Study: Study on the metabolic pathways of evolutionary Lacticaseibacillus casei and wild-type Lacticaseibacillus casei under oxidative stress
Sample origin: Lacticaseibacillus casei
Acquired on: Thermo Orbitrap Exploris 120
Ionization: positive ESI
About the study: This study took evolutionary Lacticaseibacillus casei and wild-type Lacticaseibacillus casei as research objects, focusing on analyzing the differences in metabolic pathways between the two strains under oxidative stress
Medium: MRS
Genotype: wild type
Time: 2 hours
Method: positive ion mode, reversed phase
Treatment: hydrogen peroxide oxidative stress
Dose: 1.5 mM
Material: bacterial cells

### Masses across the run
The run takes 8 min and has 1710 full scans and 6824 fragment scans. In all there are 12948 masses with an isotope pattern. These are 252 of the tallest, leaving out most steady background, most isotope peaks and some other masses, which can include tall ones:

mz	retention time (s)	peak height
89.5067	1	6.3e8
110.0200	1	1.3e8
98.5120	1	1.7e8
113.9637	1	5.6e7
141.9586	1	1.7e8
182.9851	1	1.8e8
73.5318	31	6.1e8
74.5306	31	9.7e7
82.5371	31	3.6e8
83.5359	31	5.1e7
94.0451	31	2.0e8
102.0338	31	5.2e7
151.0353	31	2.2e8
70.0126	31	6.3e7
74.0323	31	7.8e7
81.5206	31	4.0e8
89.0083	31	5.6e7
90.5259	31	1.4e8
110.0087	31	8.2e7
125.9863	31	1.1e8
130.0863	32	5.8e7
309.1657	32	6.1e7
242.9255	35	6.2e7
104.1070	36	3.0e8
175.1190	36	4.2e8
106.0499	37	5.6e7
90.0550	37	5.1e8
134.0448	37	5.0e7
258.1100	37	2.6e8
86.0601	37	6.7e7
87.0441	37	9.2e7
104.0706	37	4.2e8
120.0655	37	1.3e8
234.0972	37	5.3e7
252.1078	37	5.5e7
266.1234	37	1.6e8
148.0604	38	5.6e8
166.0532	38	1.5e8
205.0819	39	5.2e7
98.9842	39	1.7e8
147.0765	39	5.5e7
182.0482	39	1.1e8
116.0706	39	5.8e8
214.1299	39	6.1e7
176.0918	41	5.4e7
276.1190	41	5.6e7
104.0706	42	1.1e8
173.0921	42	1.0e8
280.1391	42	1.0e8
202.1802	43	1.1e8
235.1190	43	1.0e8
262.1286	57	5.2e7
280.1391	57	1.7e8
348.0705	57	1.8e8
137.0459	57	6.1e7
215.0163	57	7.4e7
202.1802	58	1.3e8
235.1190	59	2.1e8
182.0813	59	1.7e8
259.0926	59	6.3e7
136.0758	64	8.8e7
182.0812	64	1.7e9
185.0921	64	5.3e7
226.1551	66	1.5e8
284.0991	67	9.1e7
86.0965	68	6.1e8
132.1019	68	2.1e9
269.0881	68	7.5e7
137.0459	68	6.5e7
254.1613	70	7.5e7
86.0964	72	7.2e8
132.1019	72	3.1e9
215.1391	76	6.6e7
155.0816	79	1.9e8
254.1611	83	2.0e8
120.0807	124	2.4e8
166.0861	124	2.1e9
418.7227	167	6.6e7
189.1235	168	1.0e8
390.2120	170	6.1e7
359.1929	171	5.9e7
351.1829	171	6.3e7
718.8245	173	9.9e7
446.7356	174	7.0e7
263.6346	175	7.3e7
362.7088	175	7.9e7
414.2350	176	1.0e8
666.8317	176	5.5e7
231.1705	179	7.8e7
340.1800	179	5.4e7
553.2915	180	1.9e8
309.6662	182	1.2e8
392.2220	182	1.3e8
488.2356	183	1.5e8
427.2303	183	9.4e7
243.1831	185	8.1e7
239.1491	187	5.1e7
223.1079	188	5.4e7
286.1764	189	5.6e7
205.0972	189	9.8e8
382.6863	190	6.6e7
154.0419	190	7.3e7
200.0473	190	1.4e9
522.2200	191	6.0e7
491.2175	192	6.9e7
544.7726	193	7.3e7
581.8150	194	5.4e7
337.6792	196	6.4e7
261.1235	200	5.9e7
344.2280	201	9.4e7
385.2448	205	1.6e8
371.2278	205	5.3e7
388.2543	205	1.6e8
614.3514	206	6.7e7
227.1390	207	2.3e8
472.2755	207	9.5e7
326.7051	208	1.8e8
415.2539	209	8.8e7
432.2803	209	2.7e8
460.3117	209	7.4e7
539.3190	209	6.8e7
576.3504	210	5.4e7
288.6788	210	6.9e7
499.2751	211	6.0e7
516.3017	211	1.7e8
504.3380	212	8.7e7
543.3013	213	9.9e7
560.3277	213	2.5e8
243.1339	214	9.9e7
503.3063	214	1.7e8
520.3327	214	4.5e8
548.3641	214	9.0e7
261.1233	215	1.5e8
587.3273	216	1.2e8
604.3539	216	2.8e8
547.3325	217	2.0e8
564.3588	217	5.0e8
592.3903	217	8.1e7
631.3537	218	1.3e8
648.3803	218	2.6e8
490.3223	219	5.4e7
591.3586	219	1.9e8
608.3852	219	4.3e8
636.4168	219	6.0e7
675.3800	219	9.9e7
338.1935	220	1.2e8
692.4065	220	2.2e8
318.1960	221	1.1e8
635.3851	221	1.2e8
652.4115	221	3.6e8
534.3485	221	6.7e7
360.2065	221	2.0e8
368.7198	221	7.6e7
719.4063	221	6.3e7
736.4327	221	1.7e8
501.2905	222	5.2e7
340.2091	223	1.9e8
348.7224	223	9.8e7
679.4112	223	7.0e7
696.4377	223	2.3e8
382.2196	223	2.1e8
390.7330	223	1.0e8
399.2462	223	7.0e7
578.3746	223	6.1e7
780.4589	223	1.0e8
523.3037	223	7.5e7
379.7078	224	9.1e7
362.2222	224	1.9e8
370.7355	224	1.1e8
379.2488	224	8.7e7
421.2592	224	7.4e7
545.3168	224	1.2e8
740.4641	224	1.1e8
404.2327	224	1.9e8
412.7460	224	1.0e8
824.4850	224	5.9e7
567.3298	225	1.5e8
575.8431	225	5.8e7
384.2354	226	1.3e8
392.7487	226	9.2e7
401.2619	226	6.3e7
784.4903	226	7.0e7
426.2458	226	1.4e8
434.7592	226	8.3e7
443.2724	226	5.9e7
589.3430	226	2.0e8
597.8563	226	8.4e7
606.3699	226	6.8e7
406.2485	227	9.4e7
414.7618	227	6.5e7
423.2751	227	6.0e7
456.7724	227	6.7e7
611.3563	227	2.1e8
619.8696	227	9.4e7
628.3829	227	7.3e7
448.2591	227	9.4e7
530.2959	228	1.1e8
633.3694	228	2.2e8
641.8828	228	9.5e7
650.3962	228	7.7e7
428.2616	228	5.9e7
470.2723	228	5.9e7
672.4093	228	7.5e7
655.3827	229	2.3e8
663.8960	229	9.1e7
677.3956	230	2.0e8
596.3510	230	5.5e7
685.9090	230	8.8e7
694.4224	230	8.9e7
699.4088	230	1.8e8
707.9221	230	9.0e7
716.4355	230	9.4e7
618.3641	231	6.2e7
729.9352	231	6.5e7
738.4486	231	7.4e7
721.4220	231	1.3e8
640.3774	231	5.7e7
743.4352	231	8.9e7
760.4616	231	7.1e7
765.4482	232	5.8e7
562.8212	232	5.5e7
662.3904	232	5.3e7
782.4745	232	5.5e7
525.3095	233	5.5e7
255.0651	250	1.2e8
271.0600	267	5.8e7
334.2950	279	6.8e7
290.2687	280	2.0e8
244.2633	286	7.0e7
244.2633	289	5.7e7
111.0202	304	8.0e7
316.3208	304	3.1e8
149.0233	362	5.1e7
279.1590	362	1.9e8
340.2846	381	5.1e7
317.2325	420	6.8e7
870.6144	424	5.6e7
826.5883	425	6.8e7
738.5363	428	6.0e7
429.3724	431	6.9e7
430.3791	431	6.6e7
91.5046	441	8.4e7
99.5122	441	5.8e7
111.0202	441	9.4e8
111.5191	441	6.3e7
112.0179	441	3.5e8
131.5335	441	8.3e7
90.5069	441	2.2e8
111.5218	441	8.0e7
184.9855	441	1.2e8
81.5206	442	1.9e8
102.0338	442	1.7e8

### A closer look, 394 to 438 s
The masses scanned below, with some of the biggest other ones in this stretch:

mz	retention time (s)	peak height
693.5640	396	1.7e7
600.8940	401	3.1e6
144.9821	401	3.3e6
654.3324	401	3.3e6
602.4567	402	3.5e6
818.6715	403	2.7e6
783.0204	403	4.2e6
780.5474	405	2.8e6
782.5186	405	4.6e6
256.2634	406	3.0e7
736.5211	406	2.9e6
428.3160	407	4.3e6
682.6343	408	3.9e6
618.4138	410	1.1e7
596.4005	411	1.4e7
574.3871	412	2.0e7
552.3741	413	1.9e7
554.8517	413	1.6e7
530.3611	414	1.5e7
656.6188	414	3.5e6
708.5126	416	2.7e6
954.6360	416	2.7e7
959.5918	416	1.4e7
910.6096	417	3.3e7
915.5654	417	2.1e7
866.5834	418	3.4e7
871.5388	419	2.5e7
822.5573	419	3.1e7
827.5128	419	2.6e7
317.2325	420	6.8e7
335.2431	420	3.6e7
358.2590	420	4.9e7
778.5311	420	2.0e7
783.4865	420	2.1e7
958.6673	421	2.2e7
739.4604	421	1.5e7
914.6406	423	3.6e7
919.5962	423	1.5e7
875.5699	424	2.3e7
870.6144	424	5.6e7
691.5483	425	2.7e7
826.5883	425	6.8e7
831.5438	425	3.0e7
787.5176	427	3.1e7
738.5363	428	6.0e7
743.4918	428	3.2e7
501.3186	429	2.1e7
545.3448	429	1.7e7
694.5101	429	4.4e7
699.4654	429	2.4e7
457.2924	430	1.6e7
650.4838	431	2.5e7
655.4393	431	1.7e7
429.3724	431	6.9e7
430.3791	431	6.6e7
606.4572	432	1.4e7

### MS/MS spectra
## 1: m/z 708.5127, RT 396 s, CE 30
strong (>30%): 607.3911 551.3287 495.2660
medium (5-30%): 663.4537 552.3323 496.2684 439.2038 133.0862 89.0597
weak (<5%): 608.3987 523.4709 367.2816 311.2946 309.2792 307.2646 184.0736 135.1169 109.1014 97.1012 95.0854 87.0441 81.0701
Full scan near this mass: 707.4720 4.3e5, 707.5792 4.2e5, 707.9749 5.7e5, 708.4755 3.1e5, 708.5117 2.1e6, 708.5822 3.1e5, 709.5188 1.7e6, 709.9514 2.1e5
By mass alone: 133.0862 C6H13O3+, 89.0597 C4H9O2+.

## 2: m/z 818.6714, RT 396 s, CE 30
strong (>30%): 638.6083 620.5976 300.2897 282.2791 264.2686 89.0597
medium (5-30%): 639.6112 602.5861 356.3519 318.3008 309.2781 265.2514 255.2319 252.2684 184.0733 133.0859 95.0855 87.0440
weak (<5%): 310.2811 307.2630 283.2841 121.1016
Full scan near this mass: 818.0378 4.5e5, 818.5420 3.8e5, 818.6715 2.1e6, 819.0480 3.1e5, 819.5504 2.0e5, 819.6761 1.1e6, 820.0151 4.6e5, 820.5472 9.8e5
C46H92NO10+; most likely C46H91NO10 as [M+H]+. No structure assigned. Likely class: Sphingolipids.
Fragment ions:
  m/z 87.0440 C4H7O2+
  m/z 95.0855 C7H11+
  m/z 252.2684 C17H34N+
  m/z 255.2319 C16H31O2+
  m/z 264.2686 C18H34N+
  m/z 282.2791 C18H36NO+
  m/z 300.2897 C18H38NO2+
  m/z 307.2630 C20H35O2+
  m/z 309.2781 C20H37O2+
  m/z 318.3008 C18H40NO3+
  m/z 356.3519 C22H46NO2+
  m/z 620.5976 C40H78NO3+
  m/z 638.6083 C40H80NO4+

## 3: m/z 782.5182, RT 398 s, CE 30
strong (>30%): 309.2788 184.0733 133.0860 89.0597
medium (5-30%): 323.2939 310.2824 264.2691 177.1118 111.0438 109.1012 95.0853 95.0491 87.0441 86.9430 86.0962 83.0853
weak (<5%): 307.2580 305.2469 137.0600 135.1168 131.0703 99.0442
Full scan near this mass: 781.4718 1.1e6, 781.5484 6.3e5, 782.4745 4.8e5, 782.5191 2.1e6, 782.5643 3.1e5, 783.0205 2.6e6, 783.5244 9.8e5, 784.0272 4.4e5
By mass alone: 133.0860 C6H13O3+, 111.0438 C6H7O2+, 109.1012 C8H13+, 95.0853 C7H11+, 95.0491 C6H7O+, 89.0597 C4H9O2+, 87.0441 C4H7O2+, 86.0962 C5H12N+, 83.0853 C6H11+. Often a marker: 133.0860 (polyethylene glycol unit), 89.0597 (polyethylene glycol unit); isomers are possible. The spectrum may be mixed.

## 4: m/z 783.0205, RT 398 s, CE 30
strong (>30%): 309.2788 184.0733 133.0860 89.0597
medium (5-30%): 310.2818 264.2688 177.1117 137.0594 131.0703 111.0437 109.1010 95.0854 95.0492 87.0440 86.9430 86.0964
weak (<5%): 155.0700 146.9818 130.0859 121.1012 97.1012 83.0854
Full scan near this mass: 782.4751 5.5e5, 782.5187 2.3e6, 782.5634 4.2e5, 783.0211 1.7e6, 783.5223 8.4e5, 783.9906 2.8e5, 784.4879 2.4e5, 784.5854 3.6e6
By mass alone: 133.0860 C6H13O3+, 131.0703 C6H11O3+, 111.0437 C6H7O2+, 109.1010 C8H13+, 95.0854 C7H11+, 95.0492 C6H7O+, 89.0597 C4H9O2+, 87.0440 C4H7O2+, 86.0964 C5H12N+. Often a marker: 133.0860 (polyethylene glycol unit), 89.0597 (polyethylene glycol unit); isomers are possible. The spectrum may be mixed.

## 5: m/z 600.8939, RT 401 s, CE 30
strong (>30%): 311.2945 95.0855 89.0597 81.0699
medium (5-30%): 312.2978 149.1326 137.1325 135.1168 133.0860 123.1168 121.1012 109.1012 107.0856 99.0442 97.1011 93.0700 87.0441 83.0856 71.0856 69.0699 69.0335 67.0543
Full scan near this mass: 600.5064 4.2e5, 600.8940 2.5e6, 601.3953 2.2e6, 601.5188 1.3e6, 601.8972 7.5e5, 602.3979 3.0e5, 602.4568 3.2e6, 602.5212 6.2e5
By mass alone: 149.1326 C11H17+, 137.1325 C10H17+, 135.1168 C10H15+, 133.0860 C6H13O3+, 123.1168 C9H15+, 121.1012 C9H13+, 109.1012 C8H13+, 107.0856 C8H11+, 99.0442 C5H7O2+, 97.1011 C7H13+, 95.0855 C7H11+, 93.0700 C7H9+, 89.0597 C4H9O2+, 87.0441 C4H7O2+, 83.0856 C6H11+, 81.0699 C6H9+, 71.0856 C5H11+, 69.0699 C5H9+, 69.0335 C4H5O+, 67.0543 C5H7+. Often a marker: 133.0860 (polyethylene glycol unit), 89.0597 (polyethylene glycol unit); isomers are possible. The spectrum may be mixed.

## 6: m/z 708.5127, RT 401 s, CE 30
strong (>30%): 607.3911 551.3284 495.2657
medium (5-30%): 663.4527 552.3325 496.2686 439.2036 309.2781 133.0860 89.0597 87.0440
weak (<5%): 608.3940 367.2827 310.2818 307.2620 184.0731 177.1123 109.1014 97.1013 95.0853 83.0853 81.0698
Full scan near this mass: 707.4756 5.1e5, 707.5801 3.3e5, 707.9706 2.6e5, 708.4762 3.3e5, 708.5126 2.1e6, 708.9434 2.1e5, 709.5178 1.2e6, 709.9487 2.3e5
By mass alone: 133.0860 C6H13O3+, 89.0597 C4H9O2+, 87.0440 C4H7O2+. Often a marker: 89.0597 (polyethylene glycol unit); isomers are possible.

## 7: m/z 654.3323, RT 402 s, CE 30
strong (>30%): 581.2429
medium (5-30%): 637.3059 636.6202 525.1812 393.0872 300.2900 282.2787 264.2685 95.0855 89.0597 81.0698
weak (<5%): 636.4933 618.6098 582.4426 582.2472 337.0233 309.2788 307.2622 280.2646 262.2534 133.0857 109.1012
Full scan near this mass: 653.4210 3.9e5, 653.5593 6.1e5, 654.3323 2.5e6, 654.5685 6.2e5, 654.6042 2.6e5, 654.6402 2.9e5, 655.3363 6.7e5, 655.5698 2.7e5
Best ion formula, uncertain: C33H54NO8P2+. The call may need more than this one scan.
Structure candidates for C33H50O8P2 [M+NH4]+, most likely first:
  CC(C)(C)c1ccc(OP2(=O)OCC3(CO2)COP(=O)(Oc2ccc(C(C)(C)C)cc2C(C)(C)C)OC3)c(C(C)(C)C)c1, p=34%
  other, p=66%
Fragment ions:
  m/z 81.0698 C6H9+
  m/z 95.0855 C7H11+
  m/z 109.1012 C8H13+
  m/z 264.2685 C18H34N+
  m/z 282.2787 C18H36NO+
  m/z 300.2900 C18H38NO2+
  m/z 393.0872 C15H23O8P2+
  m/z 525.1812 C25H35O8P2+
  m/z 581.2429 C29H43O8P2+
  m/z 637.3059 C33H51O8P2+

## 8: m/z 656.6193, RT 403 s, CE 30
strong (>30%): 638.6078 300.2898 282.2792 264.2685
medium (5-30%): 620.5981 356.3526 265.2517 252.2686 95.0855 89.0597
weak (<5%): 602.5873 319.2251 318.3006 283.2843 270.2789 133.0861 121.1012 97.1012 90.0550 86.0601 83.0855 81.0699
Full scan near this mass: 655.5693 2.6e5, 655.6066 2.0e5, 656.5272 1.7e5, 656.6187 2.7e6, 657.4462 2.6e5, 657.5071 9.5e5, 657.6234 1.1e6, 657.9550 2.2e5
Tentatively the lipid Cer 40:0;O4 (C40H81NO5, [M+H]+).
Fragment ions:
  m/z 81.0699 C6H9+
  m/z 83.0855 C6H11+
  m/z 90.0550 C3H8NO2+
  m/z 95.0855 C7H11+
  m/z 252.2686 C17H34N+
  m/z 264.2685 C18H34N+
  m/z 265.2517 C18H33O+
  m/z 270.2789 C17H36NO+
  m/z 282.2792 C18H36NO+
  m/z 300.2898 C18H38NO2+
  m/z 318.3006 C18H40NO3+
  m/z 356.3526 C22H46NO2+
  m/z 602.5873 C40H76NO2+
  m/z 620.5981 C40H78NO3+
  m/z 638.6078 C40H80NO4+

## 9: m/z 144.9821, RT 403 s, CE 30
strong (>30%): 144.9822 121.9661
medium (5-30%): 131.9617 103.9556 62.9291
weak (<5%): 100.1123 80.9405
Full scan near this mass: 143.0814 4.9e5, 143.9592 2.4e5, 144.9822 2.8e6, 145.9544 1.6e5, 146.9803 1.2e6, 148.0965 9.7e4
Reads as inorganic or metal-containing ion.

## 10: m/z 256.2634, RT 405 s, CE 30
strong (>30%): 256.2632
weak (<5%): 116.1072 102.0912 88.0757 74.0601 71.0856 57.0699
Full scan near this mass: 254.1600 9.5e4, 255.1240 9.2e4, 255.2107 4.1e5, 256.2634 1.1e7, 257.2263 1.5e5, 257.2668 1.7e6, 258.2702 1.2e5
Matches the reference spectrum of Palmitamide. Formula C16H33NO, ion [M+H]+, structure CCCCCCCCCCCCCCCC(N)=O. The spectrum does not place double bonds or branches.
Fragment ions:
  m/z 57.0699 C4H9+
  m/z 71.0856 C5H11+
  m/z 74.0601 C3H8NO+
  m/z 88.0757 C4H10NO+
  m/z 102.0912 C5H12NO+
  m/z 116.1072 C6H14NO+
  m/z 256.2632 C16H34NO+ (precursor)

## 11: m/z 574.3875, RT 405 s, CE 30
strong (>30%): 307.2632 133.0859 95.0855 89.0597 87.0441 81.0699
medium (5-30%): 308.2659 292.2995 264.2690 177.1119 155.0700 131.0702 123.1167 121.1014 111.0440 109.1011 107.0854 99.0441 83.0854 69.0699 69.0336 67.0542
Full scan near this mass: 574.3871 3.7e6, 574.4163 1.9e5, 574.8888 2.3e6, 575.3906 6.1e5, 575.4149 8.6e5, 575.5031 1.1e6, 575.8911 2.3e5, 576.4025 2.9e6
Tentative formulas, best first: C30H57NO7P+ 0.63. If right, neutral C30H56NO7P, [M+H]+. If C30H57NO7P+: peaks explained: 307.2632 C20H35O2+, 292.2995 C20H38N+, 264.2690 C18H34N+, 155.0700 C8H11O3+, 131.0702 C6H11O3+, 123.1167 C9H15+, 121.1014 C9H13+, 111.0440 C6H7O2+, 109.1011 C8H13+, 107.0854 C8H11+, 99.0441 C5H7O2+, 95.0855 C7H11+, 87.0441 C4H7O2+, 83.0854 C6H11+, 81.0699 C6H9+, 69.0699 C5H9+, 69.0336 C4H5O+, 67.0542 C5H7+.

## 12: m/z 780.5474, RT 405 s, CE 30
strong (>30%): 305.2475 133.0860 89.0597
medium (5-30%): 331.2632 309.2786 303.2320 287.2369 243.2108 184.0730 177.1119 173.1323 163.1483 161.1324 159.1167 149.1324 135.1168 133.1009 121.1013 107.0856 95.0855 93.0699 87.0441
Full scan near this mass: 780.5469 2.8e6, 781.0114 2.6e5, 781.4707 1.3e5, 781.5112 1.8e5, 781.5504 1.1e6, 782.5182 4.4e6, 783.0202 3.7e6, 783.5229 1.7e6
By mass alone: 173.1323 C13H17+, 163.1483 C12H19+, 161.1324 C12H17+, 159.1167 C12H15+, 149.1324 C11H17+, 135.1168 C10H15+, 133.1009 C10H13+, 133.0860 C6H13O3+, 121.1013 C9H13+, 107.0856 C8H11+, 95.0855 C7H11+, 93.0699 C7H9+, 89.0597 C4H9O2+, 87.0441 C4H7O2+. Often a marker: 133.0860 (polyethylene glycol unit), 89.0597 (polyethylene glycol unit); isomers are possible.

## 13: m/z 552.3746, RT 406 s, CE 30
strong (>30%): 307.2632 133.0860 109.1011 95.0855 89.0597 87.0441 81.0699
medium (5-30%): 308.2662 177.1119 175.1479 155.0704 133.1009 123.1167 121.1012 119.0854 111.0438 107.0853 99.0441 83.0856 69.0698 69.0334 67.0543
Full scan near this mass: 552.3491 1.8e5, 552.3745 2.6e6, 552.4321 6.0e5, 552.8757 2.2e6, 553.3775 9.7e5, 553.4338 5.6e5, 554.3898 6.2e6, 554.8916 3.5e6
Tentative formulas, best first: C27H54NO10+ 0.79. If C27H54NO10+: fragment formulas: 177.1119 C8H17O4+, 175.1479 C13H19+, 155.0704 C8H11O3+, 133.1009 C10H13+, 133.0860 C6H13O3+, 123.1167 C9H15+, 121.1012 C9H13+, 119.0854 C9H11+, 111.0438 C6H7O2+, 109.1011 C8H13+, 107.0853 C8H11+, 99.0441 C5H7O2+, 95.0855 C7H11+, 89.0597 C4H9O2+, 87.0441 C4H7O2+, 83.0856 C6H11+, 81.0699 C6H9+, 69.0698 C5H9+, 69.0334 C4H5O+, 67.0543 C5H7+. The spectrum may be mixed.

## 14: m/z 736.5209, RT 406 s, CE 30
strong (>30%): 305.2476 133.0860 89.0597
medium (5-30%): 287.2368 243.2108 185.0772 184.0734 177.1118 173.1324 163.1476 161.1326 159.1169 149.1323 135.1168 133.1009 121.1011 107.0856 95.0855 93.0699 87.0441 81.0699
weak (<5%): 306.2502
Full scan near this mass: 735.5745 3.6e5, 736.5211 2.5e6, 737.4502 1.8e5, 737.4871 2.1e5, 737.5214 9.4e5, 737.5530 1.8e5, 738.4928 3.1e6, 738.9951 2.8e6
Tentative formulas, best first: C38H74NO12+ 0.80. If C38H74NO12+: assigned product ions: 305.2476 C20H33O2+, 287.2368 C20H31O+, 243.2108 C18H27+, 177.1118 C8H17O4+, 173.1324 C13H17+, 163.1476 C12H19+, 161.1326 C12H17+, 159.1169 C12H15+, 149.1323 C11H17+, 135.1168 C10H15+, 133.1009 C10H13+, 133.0860 C6H13O3+, 121.1011 C9H13+, 107.0856 C8H11+, 95.0855 C7H11+, 93.0699 C7H9+, 89.0597 C4H9O2+, 87.0441 C4H7O2+, 81.0699 C6H9+.

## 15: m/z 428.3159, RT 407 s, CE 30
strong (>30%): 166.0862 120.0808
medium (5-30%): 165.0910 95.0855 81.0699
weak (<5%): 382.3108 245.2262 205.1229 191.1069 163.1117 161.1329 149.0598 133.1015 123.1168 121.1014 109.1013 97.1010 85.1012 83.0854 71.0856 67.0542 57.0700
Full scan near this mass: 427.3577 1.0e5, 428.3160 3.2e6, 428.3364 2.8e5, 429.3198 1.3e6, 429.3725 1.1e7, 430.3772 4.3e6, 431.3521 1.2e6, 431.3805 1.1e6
C27H42NO3+; most likely C27H41NO3 as [M+H]+. No structure assigned. Likely class: Carboxylic acids and derivatives.
Fragment ions:
  m/z 81.0699 C6H9+
  m/z 95.0855 C7H11+
  m/z 109.1013 C8H13+
  m/z 120.0808 C8H10N+
  m/z 165.0910 C10H13O2+
  m/z 166.0862 C9H12NO2+

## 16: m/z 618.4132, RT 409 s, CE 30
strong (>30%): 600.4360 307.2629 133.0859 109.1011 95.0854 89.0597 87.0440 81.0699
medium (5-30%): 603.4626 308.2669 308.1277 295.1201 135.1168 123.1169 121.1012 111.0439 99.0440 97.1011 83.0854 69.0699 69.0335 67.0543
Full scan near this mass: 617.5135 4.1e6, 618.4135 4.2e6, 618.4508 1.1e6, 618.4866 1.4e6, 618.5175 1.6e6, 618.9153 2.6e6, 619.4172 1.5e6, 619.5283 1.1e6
Tentative formulas, best first: C32H61NO8P+ 0.63. If C32H61NO8P+: peaks explained: 307.2629 C20H35O2+, 135.1168 C10H15+, 123.1169 C9H15+, 121.1012 C9H13+, 111.0439 C6H7O2+, 109.1011 C8H13+, 99.0440 C5H7O2+, 97.1011 C7H13+, 95.0854 C7H11+, 87.0440 C4H7O2+, 83.0854 C6H11+, 81.0699 C6H9+, 69.0699 C5H9+, 69.0335 C4H5O+, 67.0543 C5H7+. The spectrum may be mixed.

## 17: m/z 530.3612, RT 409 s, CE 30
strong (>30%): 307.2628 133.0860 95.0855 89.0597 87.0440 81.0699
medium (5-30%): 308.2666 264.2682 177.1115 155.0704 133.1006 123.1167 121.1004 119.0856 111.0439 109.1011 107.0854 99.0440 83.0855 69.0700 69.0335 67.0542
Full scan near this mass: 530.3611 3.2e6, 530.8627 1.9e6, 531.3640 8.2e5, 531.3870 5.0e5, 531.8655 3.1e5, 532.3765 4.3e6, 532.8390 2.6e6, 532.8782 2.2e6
Reads as multiply charged ion. Another ion of the same compound would help confirm this.

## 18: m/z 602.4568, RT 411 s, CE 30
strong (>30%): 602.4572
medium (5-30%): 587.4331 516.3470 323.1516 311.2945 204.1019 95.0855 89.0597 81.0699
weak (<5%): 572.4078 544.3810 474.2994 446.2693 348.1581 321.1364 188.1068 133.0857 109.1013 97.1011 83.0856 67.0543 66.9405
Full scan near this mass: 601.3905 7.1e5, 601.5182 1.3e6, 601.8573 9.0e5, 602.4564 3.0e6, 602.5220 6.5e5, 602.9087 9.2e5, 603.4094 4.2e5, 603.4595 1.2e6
By mass alone: 133.0857 C6H13O3+, 109.1013 C8H13+, 97.1011 C7H13+, 95.0855 C7H11+, 89.0597 C4H9O2+, 83.0856 C6H11+, 81.0699 C6H9+, 67.0543 C5H7+. Often a marker: 133.0857 (polyethylene glycol unit), 89.0597 (polyethylene glycol unit); isomers are possible. The spectrum may be mixed.

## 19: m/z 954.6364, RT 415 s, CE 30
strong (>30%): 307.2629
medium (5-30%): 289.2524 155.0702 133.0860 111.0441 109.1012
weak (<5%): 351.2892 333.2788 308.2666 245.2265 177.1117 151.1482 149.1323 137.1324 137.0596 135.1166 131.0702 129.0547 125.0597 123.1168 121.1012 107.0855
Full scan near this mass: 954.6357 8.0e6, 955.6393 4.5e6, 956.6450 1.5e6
By mass alone: 155.0702 C8H11O3+, 133.0860 C6H13O3+, 111.0441 C6H7O2+, 109.1012 C8H13+. Often a marker: 133.0860 (polyethylene glycol unit); isomers are possible.

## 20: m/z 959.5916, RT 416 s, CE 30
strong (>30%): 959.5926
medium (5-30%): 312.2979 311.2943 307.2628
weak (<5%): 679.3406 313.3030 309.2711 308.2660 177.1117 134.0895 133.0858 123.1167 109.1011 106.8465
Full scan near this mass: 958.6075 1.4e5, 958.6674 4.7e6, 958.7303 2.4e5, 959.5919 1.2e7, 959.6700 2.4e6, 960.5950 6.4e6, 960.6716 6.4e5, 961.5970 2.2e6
By mass alone: 133.0858 C6H13O3+, 123.1167 C9H15+, 109.1011 C8H13+. Often a marker: 133.0858 (polyethylene glycol unit); isomers are possible.

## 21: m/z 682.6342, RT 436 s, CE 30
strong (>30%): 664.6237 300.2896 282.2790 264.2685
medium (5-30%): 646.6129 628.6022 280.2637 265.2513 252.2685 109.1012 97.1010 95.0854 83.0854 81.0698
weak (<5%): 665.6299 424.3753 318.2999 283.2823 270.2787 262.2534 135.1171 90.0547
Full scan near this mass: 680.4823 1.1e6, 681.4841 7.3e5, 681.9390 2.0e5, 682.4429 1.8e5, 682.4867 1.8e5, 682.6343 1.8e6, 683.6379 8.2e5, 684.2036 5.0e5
Tentatively the lipid Cer 42:1;O4 (C42H83NO5, [M+H]+).
Fragment ions:
  m/z 81.0698 C6H9+
  m/z 83.0854 C6H11+
  m/z 95.0854 C7H11+
  m/z 97.1010 C7H13+
  m/z 109.1012 C8H13+
  m/z 252.2685 C17H34N+
  m/z 262.2534 C18H32N+
  m/z 264.2685 C18H34N+
  m/z 280.2637 C18H34NO+
  m/z 282.2790 C18H36NO+
  m/z 300.2896 C18H38NO2+
  m/z 628.6022 C42H78NO2+
  m/z 646.6129 C42H80NO3+
  m/z 664.6237 C42H82NO4+

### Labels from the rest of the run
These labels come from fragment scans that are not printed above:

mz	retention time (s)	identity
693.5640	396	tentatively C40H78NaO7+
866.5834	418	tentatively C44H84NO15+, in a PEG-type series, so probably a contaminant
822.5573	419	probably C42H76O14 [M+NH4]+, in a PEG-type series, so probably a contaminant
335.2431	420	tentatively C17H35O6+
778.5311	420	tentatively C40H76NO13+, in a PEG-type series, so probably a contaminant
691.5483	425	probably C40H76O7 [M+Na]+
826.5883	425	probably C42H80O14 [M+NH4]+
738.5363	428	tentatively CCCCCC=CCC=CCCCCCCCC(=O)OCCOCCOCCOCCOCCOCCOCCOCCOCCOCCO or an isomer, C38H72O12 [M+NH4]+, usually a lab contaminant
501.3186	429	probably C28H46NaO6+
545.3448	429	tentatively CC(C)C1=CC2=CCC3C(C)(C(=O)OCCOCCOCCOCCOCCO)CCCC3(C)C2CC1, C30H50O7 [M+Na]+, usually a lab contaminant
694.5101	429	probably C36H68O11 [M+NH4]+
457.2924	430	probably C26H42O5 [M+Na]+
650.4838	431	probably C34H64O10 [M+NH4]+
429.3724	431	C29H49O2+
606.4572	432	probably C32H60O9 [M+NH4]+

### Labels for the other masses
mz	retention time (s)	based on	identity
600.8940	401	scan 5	not assigned
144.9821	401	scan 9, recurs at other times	probably an inorganic or metal-containing ion (perhaps background, or a peak's tail)
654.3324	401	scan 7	tentatively C33H54NO8P2+
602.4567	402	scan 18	not assigned
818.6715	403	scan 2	probably C46H91NO10 [M+H]+
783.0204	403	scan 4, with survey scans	probably an isotope peak of 782.5186
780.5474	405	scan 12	not assigned
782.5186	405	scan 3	not assigned
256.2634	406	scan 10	putatively Palmitamide or an isomer, C16H33NO [M+H]+, usually a lab contaminant
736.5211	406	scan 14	not assigned
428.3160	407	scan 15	probably C27H41NO3 [M+H]+
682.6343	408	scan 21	tentatively Cer 42:1;O4, C42H83NO5 [M+H]+
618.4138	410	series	probably a PEG-type polymer or detergent, one of a series 44.026 Da apart in neutral mass
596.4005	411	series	probably a PEG-type polymer or detergent, one of a series 44.026 Da apart in neutral mass
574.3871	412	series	probably a PEG-type polymer or detergent, one of a series 44.026 Da apart in neutral mass
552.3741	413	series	probably a PEG-type polymer or detergent, one of a series 44.026 Da apart in neutral mass
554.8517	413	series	probably a PEG-type polymer or detergent, one of a series 44.026 Da apart in neutral mass
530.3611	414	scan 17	probably a multiply charged ion, in a PEG-type series, so probably a contaminant
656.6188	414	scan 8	tentatively Cer 40:0;O4, C40H81NO5 [M+H]+
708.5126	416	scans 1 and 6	not assigned
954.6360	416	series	probably a PEG-type polymer or detergent, one of a series 44.026 Da apart in neutral mass
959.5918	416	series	probably a PEG-type polymer or detergent, one of a series 44.026 Da apart in neutral mass
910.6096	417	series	probably a PEG-type polymer or detergent, one of a series 44.026 Da apart in neutral mass
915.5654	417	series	probably a PEG-type polymer or detergent, one of a series 44.026 Da apart in neutral mass
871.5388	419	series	probably a PEG-type polymer or detergent, one of a series 44.026 Da apart in neutral mass
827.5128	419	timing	probably [M+Na]+ of the molecule that gives 822.5573 (C42H76O14), in a PEG-type series, so probably a contaminant
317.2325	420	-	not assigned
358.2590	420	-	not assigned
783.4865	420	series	probably a PEG-type polymer or detergent, one of a series 44.026 Da apart in neutral mass
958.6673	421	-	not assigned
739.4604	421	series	probably a PEG-type polymer or detergent, one of a series 44.026 Da apart in neutral mass
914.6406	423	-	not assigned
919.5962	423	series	probably a PEG-type polymer or detergent, one of a series 44.026 Da apart in neutral mass
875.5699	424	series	probably a PEG-type polymer or detergent, one of a series 44.026 Da apart in neutral mass
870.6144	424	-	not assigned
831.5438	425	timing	probably [M+Na]+ of the molecule that gives 826.5883 (C42H80O14)
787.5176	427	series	probably a PEG-type polymer or detergent, one of a series 44.026 Da apart in neutral mass
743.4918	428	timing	probably [M+Na]+ of the molecule that gives 738.5363 (C38H72O12), usually a lab contaminant
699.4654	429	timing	probably [M+Na]+ of the molecule that gives 694.5101 (C36H68O11)
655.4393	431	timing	probably [M+Na]+ of the molecule that gives 650.4838 (C34H64O10)
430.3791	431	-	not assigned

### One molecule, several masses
- At 419 s, 2 masses probably come from one molecule, C42H76O14, in a PEG-type series, so probably a contaminant: 822.5573 [M+NH4]+ and 827.5128 [M+Na]+.
- At 425 s, 2 masses probably come from one molecule, C42H80O14: 826.5883 [M+NH4]+ and 831.5438 [M+Na]+.
- At 428 s, 2 masses probably come from one molecule, tentatively CCCCCC=CCC=CCCCCCCCC(=O)OCCOCCOCCOCCOCCOCCOCCOCCOCCOCCO or an isomer (C38H72O12), usually a lab contaminant: 738.5363 [M+NH4]+ and 743.4918 [M+Na]+.
- At 429 s, 2 masses probably come from one molecule, C36H68O11: 694.5101 [M+NH4]+ and 699.4654 [M+Na]+.
- At 431 s, 2 masses probably come from one molecule, C34H64O10: 650.4838 [M+NH4]+ and 655.4393 [M+Na]+.